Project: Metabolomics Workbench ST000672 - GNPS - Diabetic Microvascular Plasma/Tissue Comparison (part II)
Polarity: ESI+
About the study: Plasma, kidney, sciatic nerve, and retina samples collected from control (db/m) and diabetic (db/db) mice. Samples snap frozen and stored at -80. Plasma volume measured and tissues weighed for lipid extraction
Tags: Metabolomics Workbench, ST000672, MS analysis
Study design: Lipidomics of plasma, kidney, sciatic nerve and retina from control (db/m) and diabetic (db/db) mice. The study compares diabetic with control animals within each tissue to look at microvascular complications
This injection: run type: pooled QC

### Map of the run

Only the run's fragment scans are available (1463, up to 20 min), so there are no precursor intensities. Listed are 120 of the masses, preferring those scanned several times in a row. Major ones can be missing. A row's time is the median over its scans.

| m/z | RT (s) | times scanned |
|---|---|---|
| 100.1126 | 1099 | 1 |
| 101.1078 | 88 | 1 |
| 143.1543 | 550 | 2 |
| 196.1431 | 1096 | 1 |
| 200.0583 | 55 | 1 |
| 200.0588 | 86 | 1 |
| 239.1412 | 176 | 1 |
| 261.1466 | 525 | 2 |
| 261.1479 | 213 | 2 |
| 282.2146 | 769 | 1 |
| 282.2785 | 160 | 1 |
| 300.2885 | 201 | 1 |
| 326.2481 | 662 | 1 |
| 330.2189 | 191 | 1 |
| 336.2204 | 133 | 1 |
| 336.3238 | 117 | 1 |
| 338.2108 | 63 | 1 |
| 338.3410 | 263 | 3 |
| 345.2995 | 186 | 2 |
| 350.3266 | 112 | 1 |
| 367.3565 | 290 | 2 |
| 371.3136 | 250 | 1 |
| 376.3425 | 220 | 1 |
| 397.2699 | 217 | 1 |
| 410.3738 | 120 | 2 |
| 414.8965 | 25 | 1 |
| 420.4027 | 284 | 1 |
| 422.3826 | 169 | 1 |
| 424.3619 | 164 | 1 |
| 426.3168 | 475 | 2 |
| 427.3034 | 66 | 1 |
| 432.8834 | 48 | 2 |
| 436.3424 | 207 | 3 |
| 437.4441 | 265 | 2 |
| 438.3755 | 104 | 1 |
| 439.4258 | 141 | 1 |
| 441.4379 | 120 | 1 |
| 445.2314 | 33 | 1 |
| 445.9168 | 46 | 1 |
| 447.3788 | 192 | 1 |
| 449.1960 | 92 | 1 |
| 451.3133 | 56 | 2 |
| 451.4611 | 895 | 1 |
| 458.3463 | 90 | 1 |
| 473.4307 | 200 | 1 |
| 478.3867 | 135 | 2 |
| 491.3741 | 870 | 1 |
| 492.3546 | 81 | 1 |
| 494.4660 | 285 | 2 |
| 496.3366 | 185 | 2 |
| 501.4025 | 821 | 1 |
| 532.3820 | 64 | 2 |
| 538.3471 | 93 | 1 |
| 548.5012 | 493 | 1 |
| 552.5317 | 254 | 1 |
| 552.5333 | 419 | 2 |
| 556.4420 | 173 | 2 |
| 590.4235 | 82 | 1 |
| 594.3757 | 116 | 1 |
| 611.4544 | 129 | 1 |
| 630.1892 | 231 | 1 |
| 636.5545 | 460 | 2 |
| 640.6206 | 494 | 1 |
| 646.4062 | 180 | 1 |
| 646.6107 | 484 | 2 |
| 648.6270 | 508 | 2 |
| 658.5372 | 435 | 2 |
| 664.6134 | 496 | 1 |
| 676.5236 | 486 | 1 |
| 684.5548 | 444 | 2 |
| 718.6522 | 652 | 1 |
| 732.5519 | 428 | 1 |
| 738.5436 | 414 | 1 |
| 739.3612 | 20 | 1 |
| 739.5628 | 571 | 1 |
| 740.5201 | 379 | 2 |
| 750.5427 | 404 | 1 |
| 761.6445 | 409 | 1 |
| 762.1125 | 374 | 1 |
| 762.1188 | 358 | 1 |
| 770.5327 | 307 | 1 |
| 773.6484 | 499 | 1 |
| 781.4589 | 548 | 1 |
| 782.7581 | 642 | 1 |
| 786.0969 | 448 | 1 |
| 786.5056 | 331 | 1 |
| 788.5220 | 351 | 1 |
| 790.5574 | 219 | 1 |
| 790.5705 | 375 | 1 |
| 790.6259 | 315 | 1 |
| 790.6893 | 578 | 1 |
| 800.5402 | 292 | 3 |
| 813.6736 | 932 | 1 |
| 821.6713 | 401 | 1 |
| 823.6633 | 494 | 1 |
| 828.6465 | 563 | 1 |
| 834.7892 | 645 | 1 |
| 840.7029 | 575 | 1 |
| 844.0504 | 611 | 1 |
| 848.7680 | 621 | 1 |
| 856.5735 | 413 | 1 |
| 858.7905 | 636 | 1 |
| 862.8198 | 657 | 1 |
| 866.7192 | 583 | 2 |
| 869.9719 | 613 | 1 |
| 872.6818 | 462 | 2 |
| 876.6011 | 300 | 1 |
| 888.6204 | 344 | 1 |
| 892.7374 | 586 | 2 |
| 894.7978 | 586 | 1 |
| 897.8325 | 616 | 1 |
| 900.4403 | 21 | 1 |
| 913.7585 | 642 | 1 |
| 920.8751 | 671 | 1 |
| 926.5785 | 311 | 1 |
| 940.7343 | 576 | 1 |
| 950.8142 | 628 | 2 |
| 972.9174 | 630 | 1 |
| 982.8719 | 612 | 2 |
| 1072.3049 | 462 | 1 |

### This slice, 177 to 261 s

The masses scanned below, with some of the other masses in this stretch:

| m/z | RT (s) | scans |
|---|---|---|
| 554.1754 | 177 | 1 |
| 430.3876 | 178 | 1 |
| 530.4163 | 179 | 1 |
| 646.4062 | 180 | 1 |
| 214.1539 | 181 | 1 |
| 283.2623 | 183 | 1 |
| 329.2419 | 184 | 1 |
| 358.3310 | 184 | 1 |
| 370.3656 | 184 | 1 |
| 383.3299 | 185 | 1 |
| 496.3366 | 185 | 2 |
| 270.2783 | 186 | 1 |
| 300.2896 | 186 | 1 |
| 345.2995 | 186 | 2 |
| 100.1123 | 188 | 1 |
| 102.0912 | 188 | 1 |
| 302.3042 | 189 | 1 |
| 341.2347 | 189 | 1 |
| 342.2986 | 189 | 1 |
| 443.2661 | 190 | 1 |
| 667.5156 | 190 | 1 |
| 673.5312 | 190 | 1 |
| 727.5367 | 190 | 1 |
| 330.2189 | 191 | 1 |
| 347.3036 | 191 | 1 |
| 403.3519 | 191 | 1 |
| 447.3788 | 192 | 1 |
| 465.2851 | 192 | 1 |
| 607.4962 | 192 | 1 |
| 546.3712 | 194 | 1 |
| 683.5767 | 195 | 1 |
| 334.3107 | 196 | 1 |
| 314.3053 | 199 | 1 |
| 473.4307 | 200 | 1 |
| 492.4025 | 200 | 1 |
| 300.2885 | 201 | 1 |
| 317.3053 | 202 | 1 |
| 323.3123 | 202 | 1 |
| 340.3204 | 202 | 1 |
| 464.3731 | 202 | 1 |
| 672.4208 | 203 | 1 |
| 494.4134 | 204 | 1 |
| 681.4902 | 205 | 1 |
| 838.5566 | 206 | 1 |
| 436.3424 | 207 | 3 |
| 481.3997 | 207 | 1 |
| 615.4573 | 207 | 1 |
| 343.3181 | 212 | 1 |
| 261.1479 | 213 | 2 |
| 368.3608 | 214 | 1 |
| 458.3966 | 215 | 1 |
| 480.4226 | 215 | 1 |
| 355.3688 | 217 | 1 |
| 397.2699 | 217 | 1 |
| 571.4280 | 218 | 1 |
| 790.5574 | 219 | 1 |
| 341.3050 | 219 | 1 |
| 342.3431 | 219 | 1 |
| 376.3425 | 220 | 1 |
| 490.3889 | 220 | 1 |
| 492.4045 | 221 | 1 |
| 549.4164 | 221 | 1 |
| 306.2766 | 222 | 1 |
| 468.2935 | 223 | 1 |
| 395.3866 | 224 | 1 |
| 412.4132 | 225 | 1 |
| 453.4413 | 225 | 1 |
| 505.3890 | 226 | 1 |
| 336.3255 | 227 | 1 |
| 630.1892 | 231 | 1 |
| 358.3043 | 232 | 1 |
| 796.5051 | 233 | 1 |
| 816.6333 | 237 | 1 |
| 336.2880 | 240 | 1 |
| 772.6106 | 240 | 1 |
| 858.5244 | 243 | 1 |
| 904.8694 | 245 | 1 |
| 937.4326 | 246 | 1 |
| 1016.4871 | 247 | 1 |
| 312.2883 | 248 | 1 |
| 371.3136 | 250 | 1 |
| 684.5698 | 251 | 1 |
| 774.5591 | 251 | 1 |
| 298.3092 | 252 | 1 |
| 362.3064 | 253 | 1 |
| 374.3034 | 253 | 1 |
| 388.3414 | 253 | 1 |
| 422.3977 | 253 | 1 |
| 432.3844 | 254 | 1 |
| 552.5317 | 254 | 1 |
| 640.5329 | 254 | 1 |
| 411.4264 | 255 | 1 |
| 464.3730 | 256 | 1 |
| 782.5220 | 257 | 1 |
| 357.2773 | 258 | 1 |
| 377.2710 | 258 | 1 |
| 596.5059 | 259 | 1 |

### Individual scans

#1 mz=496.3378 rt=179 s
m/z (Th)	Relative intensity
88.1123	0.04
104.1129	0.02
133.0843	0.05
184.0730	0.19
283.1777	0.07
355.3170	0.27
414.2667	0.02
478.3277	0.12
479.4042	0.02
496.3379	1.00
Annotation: Ion formula C24H51NO7P+; adduct and structure open. This scan alone may not settle the call.

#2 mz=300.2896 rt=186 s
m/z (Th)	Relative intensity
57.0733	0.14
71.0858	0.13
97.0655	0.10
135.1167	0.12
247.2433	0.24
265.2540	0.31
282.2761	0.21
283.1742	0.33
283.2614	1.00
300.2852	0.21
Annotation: Ion formula C18H38NO2+; adduct and structure open. This scan alone may not settle the call.

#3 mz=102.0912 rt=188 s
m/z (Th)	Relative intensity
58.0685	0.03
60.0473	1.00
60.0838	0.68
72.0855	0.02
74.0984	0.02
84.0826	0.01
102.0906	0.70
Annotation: Ion formula probably C5H12NO+.

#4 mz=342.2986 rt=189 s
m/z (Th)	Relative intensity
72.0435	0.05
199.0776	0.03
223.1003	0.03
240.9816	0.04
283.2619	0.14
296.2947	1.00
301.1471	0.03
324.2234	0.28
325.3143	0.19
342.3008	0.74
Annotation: [M+H]+ of C20H39NO3; a weak lead is CCCCCCCCCCCCCCCN1CC(O)CC1C(=O)O or something close to it.
Fragment ions:
72.0435 = C3H6NO+
283.2619 = C18H35O2+ (loss of C2H5NO)
296.2947 = C19H38NO+ (loss of CH2O2)
342.3008 = precursor

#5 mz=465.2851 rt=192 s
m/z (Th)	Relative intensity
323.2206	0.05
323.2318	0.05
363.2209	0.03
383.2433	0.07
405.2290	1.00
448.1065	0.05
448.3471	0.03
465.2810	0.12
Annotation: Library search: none. Ranked ion formulas (unconfirmed): C27H37N4O3+, score 0.23.

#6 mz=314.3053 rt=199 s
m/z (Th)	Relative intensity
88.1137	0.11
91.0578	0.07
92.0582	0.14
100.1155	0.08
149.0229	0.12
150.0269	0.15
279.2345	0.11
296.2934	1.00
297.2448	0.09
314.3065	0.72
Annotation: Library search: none. Ranked ion formulas (unconfirmed): C19H40NO2+, score 0.57. The first would be C19H39NO2 as [M+H]+.

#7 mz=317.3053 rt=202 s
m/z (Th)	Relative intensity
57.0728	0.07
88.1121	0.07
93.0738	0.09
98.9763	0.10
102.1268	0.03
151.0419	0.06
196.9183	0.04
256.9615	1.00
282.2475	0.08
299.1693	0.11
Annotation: Ion formula probably C19H41O3+. This scan alone may not settle the call.

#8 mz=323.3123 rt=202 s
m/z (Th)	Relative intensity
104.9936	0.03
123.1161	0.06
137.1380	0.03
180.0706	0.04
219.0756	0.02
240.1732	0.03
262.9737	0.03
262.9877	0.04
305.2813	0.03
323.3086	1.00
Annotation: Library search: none. Formula: undetermined. By mass alone: 123.1161 C9H15+.

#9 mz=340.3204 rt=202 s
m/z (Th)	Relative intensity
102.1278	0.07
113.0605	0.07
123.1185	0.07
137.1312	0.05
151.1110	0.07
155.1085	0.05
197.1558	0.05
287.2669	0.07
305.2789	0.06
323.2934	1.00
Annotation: Ion formula C21H42NO2+; adduct and structure open. This scan alone may not settle the call.
Fragment ions:
102.1278 = C6H16N+
113.0605 = C6H9O2+
151.1110 = C10H15O+
323.2934 = C21H39O2+ (loss of NH3)

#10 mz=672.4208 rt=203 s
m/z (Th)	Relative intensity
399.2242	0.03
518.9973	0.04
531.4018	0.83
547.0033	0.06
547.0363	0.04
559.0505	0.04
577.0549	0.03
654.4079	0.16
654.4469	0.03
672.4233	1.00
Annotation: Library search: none. Ranked ion formulas (unconfirmed): C37H58N3O8+, score 0.15. Mass differences fit C2H8NO4P to 531.4018.

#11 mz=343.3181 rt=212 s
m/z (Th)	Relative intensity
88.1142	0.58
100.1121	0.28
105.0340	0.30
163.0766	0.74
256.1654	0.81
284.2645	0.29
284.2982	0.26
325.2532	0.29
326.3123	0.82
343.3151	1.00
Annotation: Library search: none. Formula: undetermined. By mass alone: 100.1121 C6H14N+.

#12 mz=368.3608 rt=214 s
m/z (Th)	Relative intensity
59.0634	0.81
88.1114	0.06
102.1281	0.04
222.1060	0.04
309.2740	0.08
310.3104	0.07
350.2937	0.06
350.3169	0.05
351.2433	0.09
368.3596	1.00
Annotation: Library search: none. Formula: undetermined. By mass alone: 102.1281 C6H16N+, 88.1114 C5H14N+.

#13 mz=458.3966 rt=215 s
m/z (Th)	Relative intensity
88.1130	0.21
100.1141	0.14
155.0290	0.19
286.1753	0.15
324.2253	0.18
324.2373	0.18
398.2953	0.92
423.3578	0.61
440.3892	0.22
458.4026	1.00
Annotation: Ion formula probably C30H52NO2+.

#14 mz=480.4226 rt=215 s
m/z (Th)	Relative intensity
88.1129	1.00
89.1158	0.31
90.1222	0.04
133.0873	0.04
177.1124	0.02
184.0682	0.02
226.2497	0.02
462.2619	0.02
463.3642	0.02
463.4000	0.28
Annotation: Ion formula C26H58NO6+; adduct and structure open. Likely class: Organooxygen compounds.
Fragment ions:
463.4000 = C26H55O6+ (loss of NH3)

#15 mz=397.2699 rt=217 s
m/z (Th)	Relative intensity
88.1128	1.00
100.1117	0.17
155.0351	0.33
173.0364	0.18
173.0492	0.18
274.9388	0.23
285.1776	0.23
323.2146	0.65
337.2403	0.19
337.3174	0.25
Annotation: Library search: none. Formula: undetermined. By mass alone: 100.1117 C6H14N+, 88.1128 C5H14N+.

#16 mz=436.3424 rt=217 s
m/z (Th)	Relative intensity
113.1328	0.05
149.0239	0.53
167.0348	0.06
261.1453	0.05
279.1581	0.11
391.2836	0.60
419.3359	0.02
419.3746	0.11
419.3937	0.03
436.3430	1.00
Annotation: C26H46NO4+; most likely C26H42O4 as [M+NH4]+. No structure assigned. Likely class: Benzene and substituted derivatives.
Fragment ions:
113.1328 = C8H17+
149.0239 = C8H5O3+
167.0348 = C8H7O4+
279.1581 = C16H23O4+
391.2836 = C24H39O4+ (loss of C2H7N)
436.3430 = precursor

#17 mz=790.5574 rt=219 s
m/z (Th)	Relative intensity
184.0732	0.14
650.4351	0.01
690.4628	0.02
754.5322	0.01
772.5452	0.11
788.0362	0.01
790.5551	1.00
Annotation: Ion formula probably C42H81NO10P+. Likely class: Glycerophospholipids.
Fragment ions:
184.0732 = C5H15NO4P+
690.4628 = C40H67O7P+•
772.5452 = C42H79NO9P+ (loss of H2O)
790.5551 = precursor

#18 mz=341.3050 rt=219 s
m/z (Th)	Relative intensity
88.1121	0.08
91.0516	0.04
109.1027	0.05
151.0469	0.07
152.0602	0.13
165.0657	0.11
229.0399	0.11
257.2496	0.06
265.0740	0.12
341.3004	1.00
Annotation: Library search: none. Formula: undetermined. By mass alone: 88.1121 C5H14N+.

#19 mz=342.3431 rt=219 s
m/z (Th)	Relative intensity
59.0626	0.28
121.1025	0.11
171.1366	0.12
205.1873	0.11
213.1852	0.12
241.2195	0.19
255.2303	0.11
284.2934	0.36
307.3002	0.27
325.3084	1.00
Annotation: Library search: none. Formula: undetermined.

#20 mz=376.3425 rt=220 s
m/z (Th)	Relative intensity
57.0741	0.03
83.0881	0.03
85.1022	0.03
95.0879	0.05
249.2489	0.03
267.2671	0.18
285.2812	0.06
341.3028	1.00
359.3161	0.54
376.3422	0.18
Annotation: Ion formula probably C21H46NO4+. Another ion of the same compound would help confirm this.

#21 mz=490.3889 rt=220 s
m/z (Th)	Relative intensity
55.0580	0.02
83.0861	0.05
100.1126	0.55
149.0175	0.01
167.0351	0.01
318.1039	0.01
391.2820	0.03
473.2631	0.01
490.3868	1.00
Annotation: C30H52NO4+; most likely C30H51NO4 as [M+H]+. No structure assigned.
Fragment ions:
83.0861 = C6H11+
100.1126 = C6H14N+
391.2820 = C24H39O4+ (loss of C6H13N)
490.3868 = precursor

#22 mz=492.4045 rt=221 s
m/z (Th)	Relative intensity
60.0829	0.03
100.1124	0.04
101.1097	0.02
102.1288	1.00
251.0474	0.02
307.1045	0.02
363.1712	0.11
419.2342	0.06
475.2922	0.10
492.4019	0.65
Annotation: Ion formula probably C30H54NO4+. This scan alone may not settle the call.

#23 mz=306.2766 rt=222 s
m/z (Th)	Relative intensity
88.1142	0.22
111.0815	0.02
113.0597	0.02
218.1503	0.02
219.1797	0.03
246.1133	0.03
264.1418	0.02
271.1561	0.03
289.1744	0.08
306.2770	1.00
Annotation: Ion formula probably C18H37NNaO+. Another ion of the same compound would help confirm this.

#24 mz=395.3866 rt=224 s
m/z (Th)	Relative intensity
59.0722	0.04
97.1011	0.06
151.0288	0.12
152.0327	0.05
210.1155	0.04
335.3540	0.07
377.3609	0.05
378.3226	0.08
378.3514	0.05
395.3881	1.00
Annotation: Ion formula probably C26H51O2+. This scan alone may not settle the call.

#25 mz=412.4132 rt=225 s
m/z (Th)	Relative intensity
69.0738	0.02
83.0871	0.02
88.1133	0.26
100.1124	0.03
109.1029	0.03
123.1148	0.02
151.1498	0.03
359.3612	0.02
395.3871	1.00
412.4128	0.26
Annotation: Ion formula probably C26H54NO2+. The call may need more than this one scan.
Fragment ions:
395.3871 = C26H51O2+ (loss of NH3)
412.4128 = precursor

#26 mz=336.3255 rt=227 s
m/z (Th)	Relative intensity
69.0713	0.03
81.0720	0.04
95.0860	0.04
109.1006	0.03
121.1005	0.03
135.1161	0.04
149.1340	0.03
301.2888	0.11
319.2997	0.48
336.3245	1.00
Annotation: Ion formula probably C22H42NO+.
Fragment ions:
95.0860 = C7H11+
109.1006 = C8H13+
121.1005 = C9H13+
135.1161 = C10H15+
301.2888 = C22H37+ (loss of H2O + NH3)
319.2997 = C22H39O+ (loss of NH3)
336.3245 = precursor

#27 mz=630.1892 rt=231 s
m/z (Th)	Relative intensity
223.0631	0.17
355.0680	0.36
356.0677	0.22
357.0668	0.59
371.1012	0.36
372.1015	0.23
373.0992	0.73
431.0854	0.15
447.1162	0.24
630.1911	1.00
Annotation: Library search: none. Formula: undetermined.

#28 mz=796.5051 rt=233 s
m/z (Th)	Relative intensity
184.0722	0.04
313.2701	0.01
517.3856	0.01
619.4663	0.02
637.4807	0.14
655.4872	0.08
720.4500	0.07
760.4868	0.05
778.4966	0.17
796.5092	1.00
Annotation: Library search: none. Formula: undetermined. Mass differences fit H2O to 778.4966, 2 H2O to 760.4868, C2H8NO4P to 655.4872.

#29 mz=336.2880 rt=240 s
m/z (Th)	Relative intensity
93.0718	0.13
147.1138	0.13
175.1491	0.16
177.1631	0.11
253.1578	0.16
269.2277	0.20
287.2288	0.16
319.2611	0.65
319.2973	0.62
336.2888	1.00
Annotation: Ion formula probably C21H38NO2+. This scan alone may not settle the call.

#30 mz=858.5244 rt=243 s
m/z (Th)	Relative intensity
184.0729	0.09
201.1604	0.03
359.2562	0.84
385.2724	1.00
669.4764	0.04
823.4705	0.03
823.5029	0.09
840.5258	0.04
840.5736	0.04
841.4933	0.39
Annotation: Ion formula probably C48H77NO10P+.
Fragment ions:
184.0729 = C5H15NO4P+
359.2562 = C23H35O3+

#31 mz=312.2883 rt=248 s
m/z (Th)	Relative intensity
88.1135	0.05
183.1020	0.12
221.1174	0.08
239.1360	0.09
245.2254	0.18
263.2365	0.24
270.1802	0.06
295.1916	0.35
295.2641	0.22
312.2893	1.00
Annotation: Ion formula C19H38NO2+; adduct and structure open. This scan alone may not settle the call.

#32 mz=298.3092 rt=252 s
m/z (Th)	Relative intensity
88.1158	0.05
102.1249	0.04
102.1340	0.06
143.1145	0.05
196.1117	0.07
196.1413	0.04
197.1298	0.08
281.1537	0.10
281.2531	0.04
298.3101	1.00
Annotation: Ion formula probably C19H40NO+.

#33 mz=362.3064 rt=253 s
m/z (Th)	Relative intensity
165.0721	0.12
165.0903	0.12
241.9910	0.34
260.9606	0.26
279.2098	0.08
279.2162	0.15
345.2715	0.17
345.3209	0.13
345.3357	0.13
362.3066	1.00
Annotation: Ion formula probably C23H40NO2+. This scan alone may not settle the call.

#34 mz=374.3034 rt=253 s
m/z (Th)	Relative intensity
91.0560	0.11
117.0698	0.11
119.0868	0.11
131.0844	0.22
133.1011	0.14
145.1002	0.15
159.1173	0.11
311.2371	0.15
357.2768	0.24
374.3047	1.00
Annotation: Ion formula probably C24H40NO2+.
Fragment ions:
117.0698 = C9H9+
133.1011 = C10H13+
159.1173 = C12H15+
311.2371 = C22H31O+
357.2768 = C24H37O2+ (loss of NH3)
374.3047 = precursor

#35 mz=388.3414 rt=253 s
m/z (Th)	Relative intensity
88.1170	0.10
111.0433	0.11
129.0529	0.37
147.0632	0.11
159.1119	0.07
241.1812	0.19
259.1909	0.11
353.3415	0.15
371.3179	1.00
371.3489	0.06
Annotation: Ion formula probably C22H46NO4+. Another ion of the same compound would help confirm this.
Fragment ions:
111.0433 = C6H7O2+
259.1909 = C14H27O4+
371.3179 = C22H43O4+ (loss of NH3)

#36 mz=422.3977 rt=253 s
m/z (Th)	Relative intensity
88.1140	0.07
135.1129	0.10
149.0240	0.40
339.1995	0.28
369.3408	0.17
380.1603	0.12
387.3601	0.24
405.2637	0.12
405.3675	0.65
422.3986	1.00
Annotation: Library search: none. Formula: undetermined. Mass differences fit H2O + NH3 to 387.3601. By mass alone: 135.1129 C5H15N2O2+.

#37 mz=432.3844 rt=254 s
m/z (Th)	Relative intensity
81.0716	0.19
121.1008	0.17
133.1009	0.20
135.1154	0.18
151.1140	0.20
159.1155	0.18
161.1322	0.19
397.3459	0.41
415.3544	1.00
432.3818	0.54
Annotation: Ion formula probably C28H50NO2+. This scan alone may not settle the call.

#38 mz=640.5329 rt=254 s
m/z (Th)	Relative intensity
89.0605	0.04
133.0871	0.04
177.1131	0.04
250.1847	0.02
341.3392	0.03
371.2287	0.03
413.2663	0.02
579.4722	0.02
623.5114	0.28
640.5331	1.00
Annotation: Ion formula probably C34H74NO9+. The call may need more than this one scan.
Fragment ions:
371.2287 = C16H35O9+
623.5114 = C34H71O9+ (loss of NH3)
640.5331 = precursor
Structure candidates for C34H70O9 [M+NH4]+, most likely first:
CCCCCCCCCCCCCCCCCCOCCOCCOCCOCCOCCOCCOCCOCCO, p=0.28
something else, p=0.72

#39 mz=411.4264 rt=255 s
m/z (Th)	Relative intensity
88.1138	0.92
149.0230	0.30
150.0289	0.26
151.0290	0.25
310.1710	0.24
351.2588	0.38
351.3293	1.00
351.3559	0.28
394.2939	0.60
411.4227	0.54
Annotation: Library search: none. Formula: undetermined. By mass alone: 150.0289 C6H4N3O2+.

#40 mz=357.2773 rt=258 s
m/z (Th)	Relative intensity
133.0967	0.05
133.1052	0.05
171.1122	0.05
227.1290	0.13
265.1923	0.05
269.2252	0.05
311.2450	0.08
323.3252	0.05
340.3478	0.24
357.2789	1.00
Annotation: Ion formula probably C24H37O2+. Another ion of the same compound would help confirm this.

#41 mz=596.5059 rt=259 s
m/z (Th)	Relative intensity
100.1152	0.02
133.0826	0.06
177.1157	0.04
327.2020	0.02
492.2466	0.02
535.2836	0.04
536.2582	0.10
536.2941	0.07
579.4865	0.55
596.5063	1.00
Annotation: [M+NH4]+ of C32H66O8; a weak lead is CCCCCCCCCCCCCCCCCCOCCOCCOCCOCCOCCOCCOCCO or something close to it. Likely class: Organooxygen compounds.
Fragment ions:
327.2020 = C14H31O8+
579.4865 = C32H67O8+ (loss of NH3)
596.5063 = precursor

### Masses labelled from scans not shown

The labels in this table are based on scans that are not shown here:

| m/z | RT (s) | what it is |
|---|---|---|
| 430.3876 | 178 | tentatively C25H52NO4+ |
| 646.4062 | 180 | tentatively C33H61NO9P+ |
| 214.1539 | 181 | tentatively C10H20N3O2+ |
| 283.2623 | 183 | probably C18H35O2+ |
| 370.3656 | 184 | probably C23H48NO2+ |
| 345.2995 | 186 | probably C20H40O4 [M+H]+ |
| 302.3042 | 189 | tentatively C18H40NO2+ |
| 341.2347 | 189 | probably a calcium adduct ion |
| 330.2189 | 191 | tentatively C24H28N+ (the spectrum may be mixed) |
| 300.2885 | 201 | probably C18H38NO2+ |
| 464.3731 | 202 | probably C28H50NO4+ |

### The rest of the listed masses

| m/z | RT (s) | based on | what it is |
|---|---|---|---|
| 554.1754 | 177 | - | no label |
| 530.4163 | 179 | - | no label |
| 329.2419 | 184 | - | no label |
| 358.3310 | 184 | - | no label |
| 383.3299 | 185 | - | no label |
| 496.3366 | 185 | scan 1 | probably C24H51NO7P+ |
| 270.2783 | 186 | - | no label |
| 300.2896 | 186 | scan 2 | probably C18H38NO2+ |
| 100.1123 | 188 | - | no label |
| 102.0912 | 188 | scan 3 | tentatively C5H12NO+ |
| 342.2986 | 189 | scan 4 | tentatively CCCCCCCCCCCCCCCN1CC(O)CC1C(=O)O or an isomer, C20H39NO3 [M+H]+ |
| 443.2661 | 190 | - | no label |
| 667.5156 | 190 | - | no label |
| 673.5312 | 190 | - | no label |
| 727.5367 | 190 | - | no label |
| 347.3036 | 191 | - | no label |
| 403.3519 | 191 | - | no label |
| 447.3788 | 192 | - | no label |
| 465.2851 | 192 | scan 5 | no label |
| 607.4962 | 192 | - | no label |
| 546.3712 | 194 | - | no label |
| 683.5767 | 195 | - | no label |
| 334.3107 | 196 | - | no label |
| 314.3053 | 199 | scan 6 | no label |
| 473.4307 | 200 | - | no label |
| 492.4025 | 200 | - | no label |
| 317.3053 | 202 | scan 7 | tentatively C19H41O3+ |
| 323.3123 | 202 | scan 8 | no label |
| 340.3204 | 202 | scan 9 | probably C21H42NO2+ |
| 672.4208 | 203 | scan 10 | no label |
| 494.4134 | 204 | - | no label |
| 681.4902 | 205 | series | probably an ethoxylated polymer, in a series with steps of C2H4O |
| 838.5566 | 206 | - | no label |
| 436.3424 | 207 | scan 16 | probably C26H42O4 [M+NH4]+ |
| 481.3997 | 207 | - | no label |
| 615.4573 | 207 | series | probably an ethoxylated polymer, in a series with steps of C2H4O |
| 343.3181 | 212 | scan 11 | no label |
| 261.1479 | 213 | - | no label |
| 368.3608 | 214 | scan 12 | no label |
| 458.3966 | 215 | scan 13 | tentatively C30H52NO2+ |
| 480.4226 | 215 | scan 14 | C26H58NO6+ |
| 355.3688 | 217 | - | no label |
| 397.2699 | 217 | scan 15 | no label |
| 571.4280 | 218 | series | probably an ethoxylated polymer, in a series with steps of C2H4O |
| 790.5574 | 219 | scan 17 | tentatively C42H81NO10P+ |
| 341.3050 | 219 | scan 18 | no label |
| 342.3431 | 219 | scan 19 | no label |
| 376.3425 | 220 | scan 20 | tentatively C21H46NO4+ |
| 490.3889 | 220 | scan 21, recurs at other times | probably C30H51NO4 [M+H]+ (perhaps background, or a peak's tail) |
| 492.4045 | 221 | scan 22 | tentatively C30H54NO4+ |
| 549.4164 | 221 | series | probably an ethoxylated polymer, in a series with steps of C2H4O |
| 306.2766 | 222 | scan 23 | tentatively C18H37NNaO+ |
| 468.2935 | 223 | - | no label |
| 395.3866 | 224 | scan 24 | tentatively C26H51O2+ |
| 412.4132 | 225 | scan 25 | tentatively C26H54NO2+ |
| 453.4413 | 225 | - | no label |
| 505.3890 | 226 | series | probably an ethoxylated polymer, in a series with steps of C2H4O |
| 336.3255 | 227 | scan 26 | tentatively C22H42NO+ |
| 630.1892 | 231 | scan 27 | no label |
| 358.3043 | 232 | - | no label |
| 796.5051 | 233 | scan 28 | no label |
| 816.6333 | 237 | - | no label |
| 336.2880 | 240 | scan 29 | tentatively C21H38NO2+ |
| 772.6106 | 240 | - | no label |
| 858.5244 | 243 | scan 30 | tentatively C48H77NO10P+ |
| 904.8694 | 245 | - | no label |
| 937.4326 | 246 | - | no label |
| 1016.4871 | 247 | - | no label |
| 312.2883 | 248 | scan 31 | probably C19H38NO2+ |
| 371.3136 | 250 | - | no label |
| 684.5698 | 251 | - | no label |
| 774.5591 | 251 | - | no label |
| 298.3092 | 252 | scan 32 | tentatively C19H40NO+ |
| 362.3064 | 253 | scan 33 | tentatively C23H40NO2+ |
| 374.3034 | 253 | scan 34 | tentatively C24H40NO2+ |
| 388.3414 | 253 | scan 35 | tentatively C22H46NO4+ |
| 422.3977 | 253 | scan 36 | no label |
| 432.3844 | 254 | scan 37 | tentatively C28H50NO2+ |
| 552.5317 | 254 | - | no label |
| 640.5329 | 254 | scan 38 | tentatively C34H74NO9+ |
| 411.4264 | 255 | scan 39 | no label |
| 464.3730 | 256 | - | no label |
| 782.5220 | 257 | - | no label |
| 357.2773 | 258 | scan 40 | tentatively C24H37O2+ |
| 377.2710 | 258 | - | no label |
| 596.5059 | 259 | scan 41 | tentatively CCCCCCCCCCCCCCCCCCOCCOCCOCCOCCOCCOCCOCCO or an isomer, C32H66O8 [M+NH4]+, usually a lab contaminant |